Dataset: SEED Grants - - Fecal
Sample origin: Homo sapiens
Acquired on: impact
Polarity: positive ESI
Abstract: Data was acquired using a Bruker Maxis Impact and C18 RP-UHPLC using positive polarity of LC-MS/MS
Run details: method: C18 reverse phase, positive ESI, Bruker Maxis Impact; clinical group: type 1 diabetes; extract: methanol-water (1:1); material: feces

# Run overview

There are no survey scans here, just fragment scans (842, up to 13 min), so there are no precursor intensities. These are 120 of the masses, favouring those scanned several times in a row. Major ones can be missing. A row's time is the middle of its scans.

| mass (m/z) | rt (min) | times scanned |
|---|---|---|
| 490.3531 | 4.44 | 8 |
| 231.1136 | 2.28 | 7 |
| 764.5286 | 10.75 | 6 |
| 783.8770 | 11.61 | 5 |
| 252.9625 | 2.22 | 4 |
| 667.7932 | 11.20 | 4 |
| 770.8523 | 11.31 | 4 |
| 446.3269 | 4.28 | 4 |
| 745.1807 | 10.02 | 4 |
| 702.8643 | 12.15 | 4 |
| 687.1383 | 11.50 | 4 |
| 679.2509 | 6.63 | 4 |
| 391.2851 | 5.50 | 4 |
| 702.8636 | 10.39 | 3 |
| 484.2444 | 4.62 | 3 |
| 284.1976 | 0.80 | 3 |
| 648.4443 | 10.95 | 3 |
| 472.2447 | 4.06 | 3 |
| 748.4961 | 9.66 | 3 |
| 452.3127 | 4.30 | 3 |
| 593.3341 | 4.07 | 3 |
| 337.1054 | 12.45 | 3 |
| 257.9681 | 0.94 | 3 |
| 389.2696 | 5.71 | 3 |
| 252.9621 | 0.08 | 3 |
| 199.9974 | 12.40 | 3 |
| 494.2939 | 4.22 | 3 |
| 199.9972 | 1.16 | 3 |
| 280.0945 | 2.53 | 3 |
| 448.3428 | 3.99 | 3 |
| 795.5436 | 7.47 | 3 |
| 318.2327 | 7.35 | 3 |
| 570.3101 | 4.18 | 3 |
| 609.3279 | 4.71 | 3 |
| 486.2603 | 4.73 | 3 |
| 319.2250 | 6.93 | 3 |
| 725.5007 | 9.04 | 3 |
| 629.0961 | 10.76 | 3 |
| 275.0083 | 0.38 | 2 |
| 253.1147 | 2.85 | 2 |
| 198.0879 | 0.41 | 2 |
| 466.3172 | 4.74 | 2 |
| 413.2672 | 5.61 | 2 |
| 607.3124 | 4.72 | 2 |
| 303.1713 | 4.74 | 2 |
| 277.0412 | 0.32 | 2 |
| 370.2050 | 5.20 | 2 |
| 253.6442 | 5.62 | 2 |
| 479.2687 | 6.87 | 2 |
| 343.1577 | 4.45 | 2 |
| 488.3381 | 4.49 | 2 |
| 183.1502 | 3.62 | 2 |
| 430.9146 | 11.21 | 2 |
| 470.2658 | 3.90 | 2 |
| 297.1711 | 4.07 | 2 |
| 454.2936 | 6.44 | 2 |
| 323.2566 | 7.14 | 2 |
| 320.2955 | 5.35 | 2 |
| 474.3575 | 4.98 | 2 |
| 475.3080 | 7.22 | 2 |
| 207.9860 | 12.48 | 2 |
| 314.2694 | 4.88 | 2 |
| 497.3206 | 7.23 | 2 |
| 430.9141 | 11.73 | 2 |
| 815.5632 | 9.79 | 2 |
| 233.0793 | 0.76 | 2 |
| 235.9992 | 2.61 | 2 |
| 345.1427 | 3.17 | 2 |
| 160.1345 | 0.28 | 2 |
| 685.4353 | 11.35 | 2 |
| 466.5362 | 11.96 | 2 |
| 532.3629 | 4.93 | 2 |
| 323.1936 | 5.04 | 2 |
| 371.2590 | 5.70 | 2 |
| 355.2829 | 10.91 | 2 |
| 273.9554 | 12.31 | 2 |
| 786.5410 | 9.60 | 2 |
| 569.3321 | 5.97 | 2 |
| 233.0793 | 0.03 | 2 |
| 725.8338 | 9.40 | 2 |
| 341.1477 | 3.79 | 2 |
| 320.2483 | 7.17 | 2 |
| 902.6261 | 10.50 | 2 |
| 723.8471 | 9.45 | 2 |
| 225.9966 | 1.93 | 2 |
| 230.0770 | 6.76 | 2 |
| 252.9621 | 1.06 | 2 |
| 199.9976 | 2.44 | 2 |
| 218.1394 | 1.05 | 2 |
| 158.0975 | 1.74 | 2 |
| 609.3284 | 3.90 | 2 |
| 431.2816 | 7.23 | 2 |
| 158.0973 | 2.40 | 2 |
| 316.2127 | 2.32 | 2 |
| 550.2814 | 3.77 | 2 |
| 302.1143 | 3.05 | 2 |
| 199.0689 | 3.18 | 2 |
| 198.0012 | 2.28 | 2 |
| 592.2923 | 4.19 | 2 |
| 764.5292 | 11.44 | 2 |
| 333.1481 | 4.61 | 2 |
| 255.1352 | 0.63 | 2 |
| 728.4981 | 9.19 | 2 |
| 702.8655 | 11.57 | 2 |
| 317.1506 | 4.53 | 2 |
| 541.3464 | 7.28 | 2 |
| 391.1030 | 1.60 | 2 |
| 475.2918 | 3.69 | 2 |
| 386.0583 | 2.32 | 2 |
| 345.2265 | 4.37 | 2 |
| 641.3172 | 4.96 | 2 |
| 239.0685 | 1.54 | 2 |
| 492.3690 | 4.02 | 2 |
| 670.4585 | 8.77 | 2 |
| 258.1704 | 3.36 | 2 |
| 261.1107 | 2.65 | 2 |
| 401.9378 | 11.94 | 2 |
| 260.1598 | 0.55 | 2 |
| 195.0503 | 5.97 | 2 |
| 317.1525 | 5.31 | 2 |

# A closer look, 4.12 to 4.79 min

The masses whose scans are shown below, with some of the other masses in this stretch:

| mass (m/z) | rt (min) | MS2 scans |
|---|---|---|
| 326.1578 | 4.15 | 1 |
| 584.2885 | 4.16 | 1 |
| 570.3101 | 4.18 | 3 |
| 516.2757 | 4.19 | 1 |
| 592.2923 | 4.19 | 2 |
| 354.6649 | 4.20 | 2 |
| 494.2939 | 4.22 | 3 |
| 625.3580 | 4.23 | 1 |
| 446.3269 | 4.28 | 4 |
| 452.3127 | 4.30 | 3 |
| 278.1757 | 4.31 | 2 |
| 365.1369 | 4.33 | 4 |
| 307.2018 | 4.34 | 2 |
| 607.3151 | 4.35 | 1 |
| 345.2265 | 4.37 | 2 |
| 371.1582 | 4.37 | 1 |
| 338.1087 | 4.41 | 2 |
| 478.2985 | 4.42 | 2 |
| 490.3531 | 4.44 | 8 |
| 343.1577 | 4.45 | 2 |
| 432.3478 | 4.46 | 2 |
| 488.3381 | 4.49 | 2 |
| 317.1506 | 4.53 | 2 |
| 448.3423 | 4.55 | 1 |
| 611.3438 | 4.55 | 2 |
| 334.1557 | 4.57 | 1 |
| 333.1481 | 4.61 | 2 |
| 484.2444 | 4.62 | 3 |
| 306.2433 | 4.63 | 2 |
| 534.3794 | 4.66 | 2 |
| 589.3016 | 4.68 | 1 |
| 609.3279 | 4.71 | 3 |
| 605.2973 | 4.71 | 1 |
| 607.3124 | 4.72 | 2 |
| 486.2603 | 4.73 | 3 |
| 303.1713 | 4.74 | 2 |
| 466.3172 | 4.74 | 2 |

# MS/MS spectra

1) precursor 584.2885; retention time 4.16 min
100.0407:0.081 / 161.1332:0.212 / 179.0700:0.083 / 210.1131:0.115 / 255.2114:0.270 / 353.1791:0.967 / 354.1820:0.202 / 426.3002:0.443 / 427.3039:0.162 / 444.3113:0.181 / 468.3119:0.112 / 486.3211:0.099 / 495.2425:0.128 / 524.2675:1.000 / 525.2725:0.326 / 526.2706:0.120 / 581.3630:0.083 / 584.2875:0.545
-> Formula candidates: C32H42NO9+ 0.69. The first would be C32H41NO9 as [M+H]+. If C32H42NO9+: fragment formulas: 524.2675 C30H38NO7+, 495.2425 C29H35O7+, 468.3119 C29H42NO4+, 353.1791 C22H25O4+, 255.2114 C19H27+, 210.1131 C11H16NO3+, 179.0700 C10H11O3+, 161.1332 C12H17+, 100.0407 C4H6NO2+. Mass differences fit C2H4O2 to 524.2675.

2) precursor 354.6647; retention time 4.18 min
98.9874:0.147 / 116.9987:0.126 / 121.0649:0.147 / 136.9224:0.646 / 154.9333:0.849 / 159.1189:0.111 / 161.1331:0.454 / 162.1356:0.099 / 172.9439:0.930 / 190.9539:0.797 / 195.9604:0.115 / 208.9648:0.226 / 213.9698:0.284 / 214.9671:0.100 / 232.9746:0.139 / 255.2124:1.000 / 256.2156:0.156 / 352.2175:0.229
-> No confident match or formula.

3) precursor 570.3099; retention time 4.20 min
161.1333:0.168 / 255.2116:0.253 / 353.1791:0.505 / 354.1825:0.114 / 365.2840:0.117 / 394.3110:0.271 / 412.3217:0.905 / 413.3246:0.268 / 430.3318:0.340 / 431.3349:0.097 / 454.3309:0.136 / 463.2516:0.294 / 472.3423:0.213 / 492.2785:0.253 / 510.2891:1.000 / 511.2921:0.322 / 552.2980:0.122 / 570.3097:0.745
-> C29H48NO8S+; most likely C29H47NO8S as [M+H]+. No structure assigned.
Peak assignments:
161.1333 = C12H17+
255.2116 = C19H27+
353.1791 = C19H29O4S+
365.2840 = C26H37O+
394.3110 = C27H40NO+
412.3217 = C27H42NO2+
430.3318 = C27H44NO3+
454.3309 = C26H46O6+•
463.2516 = C26H39O5S+
472.3423 = C29H46NO4+ (H2O4S lost)
492.2785 = C27H42NO5S+ (C2H6O3 lost)
510.2891 = C27H44NO6S+ (C2H4O2 lost)
552.2980 = C29H46NO7S+ (H2O lost)
570.3097 = C29H48NO8S+ precursor

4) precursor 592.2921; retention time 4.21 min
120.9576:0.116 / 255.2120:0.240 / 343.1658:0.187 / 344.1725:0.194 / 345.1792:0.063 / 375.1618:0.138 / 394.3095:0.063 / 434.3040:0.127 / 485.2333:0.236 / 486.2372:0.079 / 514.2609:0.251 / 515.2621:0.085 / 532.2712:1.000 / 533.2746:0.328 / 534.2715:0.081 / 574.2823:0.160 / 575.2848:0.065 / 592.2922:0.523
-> Comes out with scan 3, and the two masses fit one molecule, C29H47NO8S, as [M+H]+ there and [M+Na]+ here. So this ion is probably C29H47NNaO8S+.
Peak assignments:
255.2120 = C19H27+
344.1725 = C16H26NO7+
434.3040 = C27H41NNaO2+
485.2333 = C26H38NaO5S+
532.2712 = C27H43NNaO6S+ (C2H4O2 lost)
574.2823 = C29H45NNaO7S+ (H2O lost)
592.2922 = C29H47NNaO8S+ precursor

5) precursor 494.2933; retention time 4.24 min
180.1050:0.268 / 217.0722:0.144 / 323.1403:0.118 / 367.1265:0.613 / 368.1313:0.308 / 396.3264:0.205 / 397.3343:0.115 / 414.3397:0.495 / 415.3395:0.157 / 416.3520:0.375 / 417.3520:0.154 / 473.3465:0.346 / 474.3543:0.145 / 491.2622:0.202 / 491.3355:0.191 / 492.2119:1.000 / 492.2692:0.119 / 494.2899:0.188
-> Ion formula probably C27H44NO5S+. This scan alone may not settle the call. Some main peaks are unassigned, so the spectrum may be mixed.

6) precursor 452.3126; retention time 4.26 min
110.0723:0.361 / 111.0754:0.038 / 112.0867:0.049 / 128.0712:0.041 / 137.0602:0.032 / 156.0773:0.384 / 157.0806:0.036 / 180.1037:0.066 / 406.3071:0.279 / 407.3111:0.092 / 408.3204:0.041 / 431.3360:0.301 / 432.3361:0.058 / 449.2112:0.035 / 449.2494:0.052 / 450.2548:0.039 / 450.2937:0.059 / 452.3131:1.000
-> C24H42N3O5+; most likely C24H41N3O5 as [M+H]+. No structure assigned. This scan alone may not settle the call.
Peak assignments:
110.0723 = C5H8N3+
112.0867 = C5H10N3+
128.0712 = C6H10NO2+
137.0602 = C8H9O2+
156.0773 = C6H10N3O2+
180.1037 = C10H14NO2+
406.3071 = C23H40N3O3+ (CH2O2 lost)
452.3131 = C24H42N3O5+ precursor

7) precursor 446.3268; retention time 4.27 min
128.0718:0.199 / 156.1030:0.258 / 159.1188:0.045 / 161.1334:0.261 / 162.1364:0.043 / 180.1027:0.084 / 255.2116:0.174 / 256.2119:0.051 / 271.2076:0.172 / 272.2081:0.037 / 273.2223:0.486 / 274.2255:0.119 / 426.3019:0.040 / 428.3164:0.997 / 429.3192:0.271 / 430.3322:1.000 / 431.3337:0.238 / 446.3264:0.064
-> The ion is C27H44NO4+.
Peak assignments:
128.0718 = C6H10NO2+
156.1030 = C8H14NO2+
159.1188 = C12H15+
161.1334 = C12H17+
180.1027 = C10H14NO2+
255.2116 = C19H27+
271.2076 = C19H27O+
273.2223 = C19H29O+
428.3164 = C27H42NO3+ (H2O lost)
446.3264 = C27H44NO4+ precursor

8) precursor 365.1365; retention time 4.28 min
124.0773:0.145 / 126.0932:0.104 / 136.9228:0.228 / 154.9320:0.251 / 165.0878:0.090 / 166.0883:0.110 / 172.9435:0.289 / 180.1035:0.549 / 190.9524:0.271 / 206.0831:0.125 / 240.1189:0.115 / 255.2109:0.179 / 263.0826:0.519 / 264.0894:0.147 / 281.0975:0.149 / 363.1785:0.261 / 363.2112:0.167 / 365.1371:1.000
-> By mass alone: 166.0883 C9H12NO2+, 126.0932 C7H12NO+, 124.0773 C7H10NO+.

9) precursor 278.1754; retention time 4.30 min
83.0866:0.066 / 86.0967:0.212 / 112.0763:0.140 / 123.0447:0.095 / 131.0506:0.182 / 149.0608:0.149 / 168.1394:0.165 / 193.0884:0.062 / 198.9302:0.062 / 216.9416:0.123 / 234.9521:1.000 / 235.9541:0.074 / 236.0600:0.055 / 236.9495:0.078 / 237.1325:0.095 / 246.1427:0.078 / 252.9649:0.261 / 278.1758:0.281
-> Ion formula probably C16H24NO3+. Some main peaks are unassigned, so the spectrum may be mixed.

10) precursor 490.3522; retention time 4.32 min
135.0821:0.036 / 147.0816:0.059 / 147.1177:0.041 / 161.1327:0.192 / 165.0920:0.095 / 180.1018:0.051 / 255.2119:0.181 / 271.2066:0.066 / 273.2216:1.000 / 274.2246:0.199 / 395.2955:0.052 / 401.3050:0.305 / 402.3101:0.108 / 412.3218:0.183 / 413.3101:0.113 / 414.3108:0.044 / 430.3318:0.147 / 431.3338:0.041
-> C29H48NO5+; most likely C29H47NO5 as [M+H]+. No structure assigned.
Peak assignments:
147.0816 = C10H11O+
147.1177 = C11H15+
161.1327 = C12H17+
165.0920 = C10H13O2+
180.1018 = C10H14NO2+
255.2119 = C19H27+
271.2066 = C19H27O+
273.2216 = C19H29O+
395.2955 = C27H39O2+
401.3050 = C26H41O3+ (C3H7NO2 lost)
412.3218 = C27H42NO2+ (C2H6O3 lost)
413.3101 = C27H41O3+ (C2H7NO2 lost)
430.3318 = C27H44NO3+ (C2H4O2 lost)

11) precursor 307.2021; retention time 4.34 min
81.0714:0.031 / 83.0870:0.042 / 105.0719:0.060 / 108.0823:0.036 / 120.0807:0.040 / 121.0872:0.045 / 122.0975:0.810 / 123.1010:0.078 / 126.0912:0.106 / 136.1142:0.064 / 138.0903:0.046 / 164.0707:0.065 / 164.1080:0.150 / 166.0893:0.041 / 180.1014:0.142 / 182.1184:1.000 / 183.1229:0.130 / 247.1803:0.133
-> Ion formula probably C17H27N2O3+.
Peak assignments:
83.0870 = C6H11+
120.0807 = C8H10N+
121.0872 = C5H13O3+
122.0975 = C8H12N+
126.0912 = C7H12NO+
164.0707 = C9H10NO2+
164.1080 = C10H14NO+
182.1184 = C10H16NO2+
247.1803 = C15H23N2O+ (C2H4O2 lost)

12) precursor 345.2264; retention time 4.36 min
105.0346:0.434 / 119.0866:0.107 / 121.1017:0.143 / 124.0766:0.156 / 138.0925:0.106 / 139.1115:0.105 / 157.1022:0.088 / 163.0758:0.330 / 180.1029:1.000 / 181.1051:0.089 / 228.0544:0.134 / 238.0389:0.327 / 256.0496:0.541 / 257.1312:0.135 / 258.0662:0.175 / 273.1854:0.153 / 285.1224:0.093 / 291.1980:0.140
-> Ion formula probably C18H33O6+. This spectrum alone may not be enough to confirm it. Some main peaks are unassigned, so the spectrum may be mixed.

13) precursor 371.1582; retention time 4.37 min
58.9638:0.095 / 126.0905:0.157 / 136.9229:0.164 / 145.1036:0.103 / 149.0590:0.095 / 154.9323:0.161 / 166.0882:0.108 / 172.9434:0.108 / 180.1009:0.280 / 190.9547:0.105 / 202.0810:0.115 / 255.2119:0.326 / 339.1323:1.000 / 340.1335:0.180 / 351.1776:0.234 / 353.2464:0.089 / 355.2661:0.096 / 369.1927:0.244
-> Mass differences fit CH4O to 339.1323.

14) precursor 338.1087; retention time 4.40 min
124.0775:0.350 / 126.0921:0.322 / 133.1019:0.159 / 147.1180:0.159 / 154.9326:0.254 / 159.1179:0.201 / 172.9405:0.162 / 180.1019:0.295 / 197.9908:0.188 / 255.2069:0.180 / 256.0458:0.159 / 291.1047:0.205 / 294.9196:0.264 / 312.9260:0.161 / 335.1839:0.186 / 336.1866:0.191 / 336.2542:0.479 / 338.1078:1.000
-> By mass alone: 159.1179 C12H15+, 147.1180 C11H15+, 133.1019 C10H13+, 124.0775 C7H10NO+.

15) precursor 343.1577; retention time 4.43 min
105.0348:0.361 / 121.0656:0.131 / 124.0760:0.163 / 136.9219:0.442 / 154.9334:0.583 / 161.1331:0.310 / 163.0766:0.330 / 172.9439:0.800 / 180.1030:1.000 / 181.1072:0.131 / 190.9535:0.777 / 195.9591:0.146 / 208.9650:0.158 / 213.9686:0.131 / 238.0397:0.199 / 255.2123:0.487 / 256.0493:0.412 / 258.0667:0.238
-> Ion formula probably C20H23O5+. This scan alone may not settle the call. Some main peaks are unassigned, so the spectrum may be mixed.

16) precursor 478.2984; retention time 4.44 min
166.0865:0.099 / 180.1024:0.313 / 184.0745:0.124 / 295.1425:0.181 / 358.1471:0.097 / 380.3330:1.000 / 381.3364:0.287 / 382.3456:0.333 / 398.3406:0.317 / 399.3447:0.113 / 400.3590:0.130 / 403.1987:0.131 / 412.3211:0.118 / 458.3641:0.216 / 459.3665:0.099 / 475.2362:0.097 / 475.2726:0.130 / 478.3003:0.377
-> Ion formula probably C27H44NO4S+.
Peak assignments:
166.0865 = C9H12NO2+
180.1024 = C10H14NO2+
380.3330 = C27H42N+ (H2O4S lost)
398.3406 = C27H44NO+ (SO3 lost)
412.3211 = C27H42NO2+ (H2O2S lost)
478.3003 = C27H44NO4S+ precursor

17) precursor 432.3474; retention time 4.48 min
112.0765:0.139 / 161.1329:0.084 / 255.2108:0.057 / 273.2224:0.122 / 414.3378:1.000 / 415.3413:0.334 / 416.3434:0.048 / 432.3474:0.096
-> [M+H]+ of C27H45NO3; a weak lead is CC1CNC2C(C)C3C(CC4C5CCC6CC(O)CCC6(C)C5CCC43C)OC2(O)C1 or something close to it. Likely class: Steroids and steroid derivatives.
Peak assignments:
112.0765 = C6H10NO+
161.1329 = C12H17+
255.2108 = C19H27+
273.2224 = C19H29O+
414.3378 = C27H44NO2+ (H2O lost)
432.3474 = C27H46NO3+ precursor
Possible structures for C27H45NO3 [M+H]+ (probability):
CC1CNC2C(C)C3C(CC4C5CCC6CC(O)CCC6(C)C5CCC43C)OC2(O)C1: 0.35
CC1CNC2(CC1O)OC1CC3C4CCC5CC(O)CCC5(C)C4CCC3(C)C1C2C: 0.06
Peimine, CC1CCC2N(C1)CC1C3CC4C(CC(O)C5CC(O)CCC54C)C3CCC1C2(C)O: 0.03
none of these: 0.56

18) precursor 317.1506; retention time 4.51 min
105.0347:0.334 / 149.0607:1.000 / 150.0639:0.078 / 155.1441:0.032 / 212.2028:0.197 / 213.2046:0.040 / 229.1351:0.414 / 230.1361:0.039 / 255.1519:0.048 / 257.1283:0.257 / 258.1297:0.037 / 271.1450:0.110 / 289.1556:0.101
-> Ion C17H21N2O4+; neutral C17H20N2O4, RDBE 9; structure open.
Peak assignments:
105.0347 = C7H5O+
149.0607 = C9H9O2+
229.1351 = C14H17N2O+ (C3H4O3 lost)
255.1519 = C16H19N2O+ (CH2O3 lost)
257.1283 = C15H17N2O2+ (C2H4O2 lost)
271.1450 = C16H19N2O2+ (CH2O2 lost)
289.1556 = C16H21N2O3+ (CO lost)

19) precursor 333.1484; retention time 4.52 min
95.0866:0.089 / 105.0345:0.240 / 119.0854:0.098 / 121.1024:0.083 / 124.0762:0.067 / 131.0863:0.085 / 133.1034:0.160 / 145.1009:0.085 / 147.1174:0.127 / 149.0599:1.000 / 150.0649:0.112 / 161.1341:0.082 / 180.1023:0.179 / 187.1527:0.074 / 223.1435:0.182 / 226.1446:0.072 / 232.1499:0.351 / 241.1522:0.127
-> Formula candidates: C14H25N2O5S+ 0.19. By mass alone: 161.1341 C12H17+, 147.1174 C11H15+, 131.0863 C10H11+, 121.1024 C9H13+, 95.0866 C7H11+.

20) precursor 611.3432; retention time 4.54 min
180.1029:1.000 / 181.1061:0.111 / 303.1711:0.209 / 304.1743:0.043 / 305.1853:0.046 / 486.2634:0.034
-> C33H47N4O7+; most likely C33H46N4O7 as [M+H]+. No structure assigned.
Peak assignments:
180.1029 = C10H14NO2+
303.1711 = C17H23N2O3+

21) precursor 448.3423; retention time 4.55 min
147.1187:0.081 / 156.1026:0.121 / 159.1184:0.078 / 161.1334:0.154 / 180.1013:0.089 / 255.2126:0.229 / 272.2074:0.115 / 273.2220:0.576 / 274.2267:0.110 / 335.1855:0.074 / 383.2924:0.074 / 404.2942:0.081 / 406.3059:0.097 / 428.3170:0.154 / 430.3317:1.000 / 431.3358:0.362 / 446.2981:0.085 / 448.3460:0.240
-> The ion is C27H46NO4+.
Peak assignments:
147.1187 = C11H15+
156.1026 = C8H14NO2+
159.1184 = C12H15+
161.1334 = C12H17+
255.2126 = C19H27+
273.2220 = C19H29O+
430.3317 = C27H44NO3+ (H2O lost)
448.3460 = C27H46NO4+ precursor

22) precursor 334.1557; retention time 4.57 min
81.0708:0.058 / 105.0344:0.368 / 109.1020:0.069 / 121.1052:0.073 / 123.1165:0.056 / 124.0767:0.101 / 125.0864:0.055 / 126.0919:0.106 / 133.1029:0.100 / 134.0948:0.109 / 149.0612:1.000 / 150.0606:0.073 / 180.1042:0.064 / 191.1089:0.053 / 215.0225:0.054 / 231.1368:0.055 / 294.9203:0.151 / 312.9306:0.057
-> Ion formula probably C20H20N3O2+.
Peak assignments:
81.0708 = C6H9+
105.0344 = C7H5O+
109.1020 = C8H13+
124.0767 = C7H10NO+
126.0919 = C7H12NO+
133.1029 = C10H13+
149.0612 = C9H9O2+
180.1042 = C10H14NO2+
191.1089 = C12H15O2+

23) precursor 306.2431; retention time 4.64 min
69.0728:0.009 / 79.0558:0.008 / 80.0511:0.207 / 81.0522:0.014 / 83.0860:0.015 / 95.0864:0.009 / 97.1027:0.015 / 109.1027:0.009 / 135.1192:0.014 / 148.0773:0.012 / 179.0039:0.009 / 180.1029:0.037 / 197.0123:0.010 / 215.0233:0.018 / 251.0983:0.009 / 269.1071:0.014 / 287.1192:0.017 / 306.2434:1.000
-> The ion is C19H32NO2+. This scan alone may not settle the call.
Peak assignments:
79.0558 = C6H7+
80.0511 = C5H6N+
83.0860 = C6H11+
95.0864 = C7H11+
97.1027 = C7H13+
109.1027 = C8H13+
148.0773 = C9H10NO+
180.1029 = C10H14NO2+
306.2434 = C19H32NO2+ precursor

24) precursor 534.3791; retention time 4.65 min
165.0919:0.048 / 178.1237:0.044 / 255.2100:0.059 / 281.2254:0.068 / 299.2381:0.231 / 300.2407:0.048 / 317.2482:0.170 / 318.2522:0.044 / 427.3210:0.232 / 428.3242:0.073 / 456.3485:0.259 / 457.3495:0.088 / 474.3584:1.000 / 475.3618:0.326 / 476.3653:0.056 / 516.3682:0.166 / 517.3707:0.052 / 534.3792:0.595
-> C31H52NO6+; most likely C31H51NO6 as [M+H]+. No structure assigned.
Peak assignments:
165.0919 = C10H13O2+
178.1237 = C11H16NO+
299.2381 = C21H31O+
317.2482 = C21H33O2+
427.3210 = C28H43O3+
456.3485 = C29H46NO3+ (C2H6O3 lost)
474.3584 = C29H48NO4+ (C2H4O2 lost)
516.3682 = C31H50NO5+ (H2O lost)
534.3792 = C31H52NO6+ precursor

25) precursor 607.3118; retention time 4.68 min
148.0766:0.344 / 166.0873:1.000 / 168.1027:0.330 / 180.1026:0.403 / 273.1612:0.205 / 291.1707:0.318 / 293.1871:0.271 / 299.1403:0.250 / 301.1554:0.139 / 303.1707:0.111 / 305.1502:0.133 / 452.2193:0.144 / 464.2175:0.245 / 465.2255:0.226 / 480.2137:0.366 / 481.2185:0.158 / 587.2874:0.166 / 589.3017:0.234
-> C33H43N4O7+; most likely C33H42N4O7 as [M+H]+. No structure assigned. Likely class: Tetrapyrroles and derivatives. This scan alone may not settle the call.
Peak assignments:
148.0766 = C9H10NO+
166.0873 = C9H12NO2+
168.1027 = C9H14NO2+
180.1026 = C10H14NO2+
273.1612 = C16H21N2O2+
291.1707 = C16H23N2O3+
293.1871 = C16H25N2O3+
299.1403 = C17H19N2O3+
301.1554 = C17H21N2O3+
303.1707 = C17H23N2O3+
305.1502 = C16H21N2O4+
452.2193 = C25H30N3O5+
464.2175 = C26H30N3O5+
465.2255 = C26H31N3O5+•
480.2137 = C26H30N3O6+
589.3017 = C33H41N4O6+ (H2O lost)

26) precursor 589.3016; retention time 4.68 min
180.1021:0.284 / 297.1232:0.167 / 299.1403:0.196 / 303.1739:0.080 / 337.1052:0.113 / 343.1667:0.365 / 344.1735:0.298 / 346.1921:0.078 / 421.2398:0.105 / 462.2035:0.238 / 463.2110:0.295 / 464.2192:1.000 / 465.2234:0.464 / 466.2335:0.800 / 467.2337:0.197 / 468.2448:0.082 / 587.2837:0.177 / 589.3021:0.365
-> Appears at about the same time as scan 25, and the two masses fit one molecule, C33H42N4O7, as [M+H]+ there and [M+H-H2O]+ here. That would make the ion C33H41N4O6+.
Peak assignments:
180.1021 = C10H14NO2+
297.1232 = C17H17N2O3+
299.1403 = C17H19N2O3+
337.1052 = C18H15N3O4+•
343.1667 = C19H23N2O4+
346.1921 = C22H24N3O+
462.2035 = C26H28N3O5+
463.2110 = C28H31O6+
464.2192 = C26H30N3O5+
466.2335 = C26H32N3O5+
589.3021 = C33H41N4O6+ precursor

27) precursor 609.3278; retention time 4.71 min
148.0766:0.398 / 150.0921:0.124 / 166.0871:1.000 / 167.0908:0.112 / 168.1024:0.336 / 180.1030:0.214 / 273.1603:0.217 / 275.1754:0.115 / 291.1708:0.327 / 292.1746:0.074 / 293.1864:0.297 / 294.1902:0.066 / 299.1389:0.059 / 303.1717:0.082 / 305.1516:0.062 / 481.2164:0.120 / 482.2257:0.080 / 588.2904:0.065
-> C33H45N4O7+; most likely C33H44N4O7 as [M+H]+. No structure assigned.
Peak assignments:
148.0766 = C9H10NO+
150.0921 = C9H12NO+
166.0871 = C9H12NO2+
168.1024 = C9H14NO2+
180.1030 = C10H14NO2+
273.1603 = C16H21N2O2+
275.1754 = C16H23N2O2+
291.1708 = C16H23N2O3+
293.1864 = C16H25N2O3+
299.1389 = C17H19N2O3+
303.1717 = C17H23N2O3+
305.1516 = C16H21N2O4+
481.2164 = C30H29N2O4+
Possible structures for C33H44N4O7 [M+H]+ (probability):
CCC1=C(C)C(Cc2[nH]c(Cc3[nH]c(CC4NC(=O)C(C)=C4CCO)c(C)c3CCC(=O)O)c(CCC(=O)O)c2C)NC1=O: 0.10
none of these: 0.90

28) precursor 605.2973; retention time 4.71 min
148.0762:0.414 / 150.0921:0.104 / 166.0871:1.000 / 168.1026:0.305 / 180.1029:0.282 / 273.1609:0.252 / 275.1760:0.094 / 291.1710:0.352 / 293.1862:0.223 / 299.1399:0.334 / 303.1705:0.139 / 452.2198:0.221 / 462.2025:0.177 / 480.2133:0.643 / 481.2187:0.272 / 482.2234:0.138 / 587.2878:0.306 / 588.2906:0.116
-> C33H41N4O7+; most likely C33H40N4O7 as [M+H]+. No structure assigned.
Peak assignments:
148.0762 = C9H10NO+
150.0921 = C9H12NO+
166.0871 = C9H12NO2+
168.1026 = C9H14NO2+
180.1029 = C10H14NO2+
273.1609 = C16H21N2O2+
275.1760 = C16H23N2O2+
291.1710 = C16H23N2O3+
293.1862 = C16H25N2O3+
299.1399 = C17H19N2O3+
303.1705 = C17H23N2O3+
452.2198 = C25H30N3O5+
462.2025 = C26H28N3O5+
480.2133 = C26H30N3O6+
587.2878 = C33H39N4O6+ (H2O lost)

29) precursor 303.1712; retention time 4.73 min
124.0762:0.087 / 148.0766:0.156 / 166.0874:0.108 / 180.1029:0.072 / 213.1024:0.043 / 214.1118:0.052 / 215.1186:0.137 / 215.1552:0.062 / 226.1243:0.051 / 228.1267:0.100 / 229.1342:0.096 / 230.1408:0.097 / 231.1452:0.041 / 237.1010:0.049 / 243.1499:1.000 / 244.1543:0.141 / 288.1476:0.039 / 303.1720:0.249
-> The ion is C17H23N2O3+. Likely class: Tetrapyrroles and derivatives.
Peak assignments:
124.0762 = C7H10NO+
148.0766 = C9H10NO+
166.0874 = C9H12NO2+
180.1029 = C10H14NO2+
213.1024 = C13H13N2O+ (C4H10O2 lost)
215.1186 = C13H15N2O+ (C4H8O2 lost)
215.1552 = C14H19N2+ (C3H4O3 lost)
226.1243 = C15H16NO+ (C2H7NO2 lost)
229.1342 = C14H17N2O+ (C3H6O2 lost)
243.1499 = C15H19N2O+ (C2H4O2 lost)
303.1720 = C17H23N2O3+ precursor

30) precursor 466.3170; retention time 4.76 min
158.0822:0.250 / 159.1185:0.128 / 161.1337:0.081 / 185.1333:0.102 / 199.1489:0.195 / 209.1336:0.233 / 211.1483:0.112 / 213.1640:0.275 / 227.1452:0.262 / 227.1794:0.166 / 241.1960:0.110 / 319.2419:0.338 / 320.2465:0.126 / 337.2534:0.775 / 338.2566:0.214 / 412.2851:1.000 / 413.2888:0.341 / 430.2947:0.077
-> Formula C26H43NO6, ion [M+H]+. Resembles glycocholic acid (CC(CCC(=O)NCC(=O)O)C1CCC2C3C(O)CC4CC(O)CCC4(C)C3CC(O)C12C) but not peak for peak; possibly an isomer. The spectrum does not separate it from glycohyocholic acid (CC(CCC(=O)NCC(=O)O)C1CCC2C3C(O)C(O)C4CC(O)CCC4(C)C3CCC12C).
Peak assignments:
158.0822 = C7H12NO3+
159.1185 = C12H15+
161.1337 = C12H17+
185.1333 = C14H17+
199.1489 = C15H19+
209.1336 = C16H17+
211.1483 = C16H19+
213.1640 = C16H21+
227.1452 = C16H19O+
227.1794 = C17H23+
241.1960 = C18H25+
319.2419 = C24H31+
337.2534 = C24H33O+
412.2851 = C26H38NO3+ (3 H2O lost)

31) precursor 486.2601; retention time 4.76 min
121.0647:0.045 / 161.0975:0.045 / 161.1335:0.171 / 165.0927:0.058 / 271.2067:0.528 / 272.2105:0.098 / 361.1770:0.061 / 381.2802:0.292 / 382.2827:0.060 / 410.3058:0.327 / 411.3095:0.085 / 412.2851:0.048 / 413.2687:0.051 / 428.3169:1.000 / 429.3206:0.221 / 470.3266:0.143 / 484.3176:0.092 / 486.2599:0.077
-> Ion formula probably C26H36N3O6+. This scan alone may not settle the call. Some main peaks are unassigned, so the spectrum may be mixed.

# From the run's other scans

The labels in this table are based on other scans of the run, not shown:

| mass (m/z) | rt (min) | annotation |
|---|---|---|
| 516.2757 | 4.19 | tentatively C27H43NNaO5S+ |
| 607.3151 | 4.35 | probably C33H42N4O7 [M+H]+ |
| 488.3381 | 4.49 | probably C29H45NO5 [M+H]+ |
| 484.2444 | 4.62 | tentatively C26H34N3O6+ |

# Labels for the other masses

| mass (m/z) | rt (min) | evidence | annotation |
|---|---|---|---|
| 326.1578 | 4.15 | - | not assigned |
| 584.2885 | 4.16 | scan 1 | not assigned |
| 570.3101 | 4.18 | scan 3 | probably C29H47NO8S [M+H]+ |
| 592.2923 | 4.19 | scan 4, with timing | probably [M+Na]+ of the molecule that gives 570.3101 (C29H47NO8S) |
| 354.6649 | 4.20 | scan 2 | not assigned |
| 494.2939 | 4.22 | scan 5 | tentatively C27H44NO5S+ (the spectrum may be mixed) |
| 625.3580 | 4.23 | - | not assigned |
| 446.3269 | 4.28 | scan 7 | C27H44NO4+ |
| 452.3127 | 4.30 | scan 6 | probably C24H41N3O5 [M+H]+ |
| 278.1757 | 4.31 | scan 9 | tentatively C16H24NO3+ (the spectrum may be mixed) |
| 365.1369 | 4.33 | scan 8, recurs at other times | not assigned (perhaps background, or a peak's tail) |
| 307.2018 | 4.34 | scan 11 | tentatively C17H27N2O3+ |
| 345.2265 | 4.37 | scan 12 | tentatively C18H33O6+ (the spectrum may be mixed) |
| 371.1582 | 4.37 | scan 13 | not assigned |
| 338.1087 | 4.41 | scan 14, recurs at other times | not assigned (perhaps background, or a peak's tail) |
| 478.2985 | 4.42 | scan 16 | tentatively C27H44NO4S+ |
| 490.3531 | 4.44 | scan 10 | probably C29H47NO5 [M+H]+ |
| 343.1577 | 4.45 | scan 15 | tentatively C20H23O5+ (the spectrum may be mixed) |
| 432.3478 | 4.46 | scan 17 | tentatively CC1CNC2C(C)C3C(CC4C5CCC6CC(O)CCC6(C)C5CCC43C)OC2(O)C1 or an isomer, C27H45NO3 [M+H]+ |
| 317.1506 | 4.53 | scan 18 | C17H21N2O4+ |
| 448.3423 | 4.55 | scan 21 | C27H46NO4+ |
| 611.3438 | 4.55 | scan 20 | probably C33H46N4O7 [M+H]+ |
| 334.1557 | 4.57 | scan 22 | tentatively C20H20N3O2+ |
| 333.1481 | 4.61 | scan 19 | not assigned |
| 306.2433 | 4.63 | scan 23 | probably C19H32NO2+ |
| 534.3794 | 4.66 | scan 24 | probably C31H51NO6 [M+H]+ |
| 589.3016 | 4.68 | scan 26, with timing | probably [M+H-H2O]+ of the molecule that gives 607.3124 (C33H42N4O7) |
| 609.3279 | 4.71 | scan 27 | probably C33H44N4O7 [M+H]+ |
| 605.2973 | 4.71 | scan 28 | probably C33H40N4O7 [M+H]+ |
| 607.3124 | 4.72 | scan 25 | probably C33H42N4O7 [M+H]+ |
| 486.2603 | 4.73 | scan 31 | tentatively C26H36N3O6+ (the spectrum may be mixed) |
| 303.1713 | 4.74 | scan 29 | C17H23N2O3+ |
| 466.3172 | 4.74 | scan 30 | tentatively glycocholic acid or an isomer, C26H43NO6 [M+H]+ |

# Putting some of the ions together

- At 4.18 min, 2 masses probably come from one molecule, C29H47NO8S: 570.3101 [M+H]+ and 592.2923 [M+Na]+.
- At 4.72 min, 2 masses probably come from one molecule, C33H42N4O7: 607.3124 [M+H]+ and 589.3016 [M+H-H2O]+.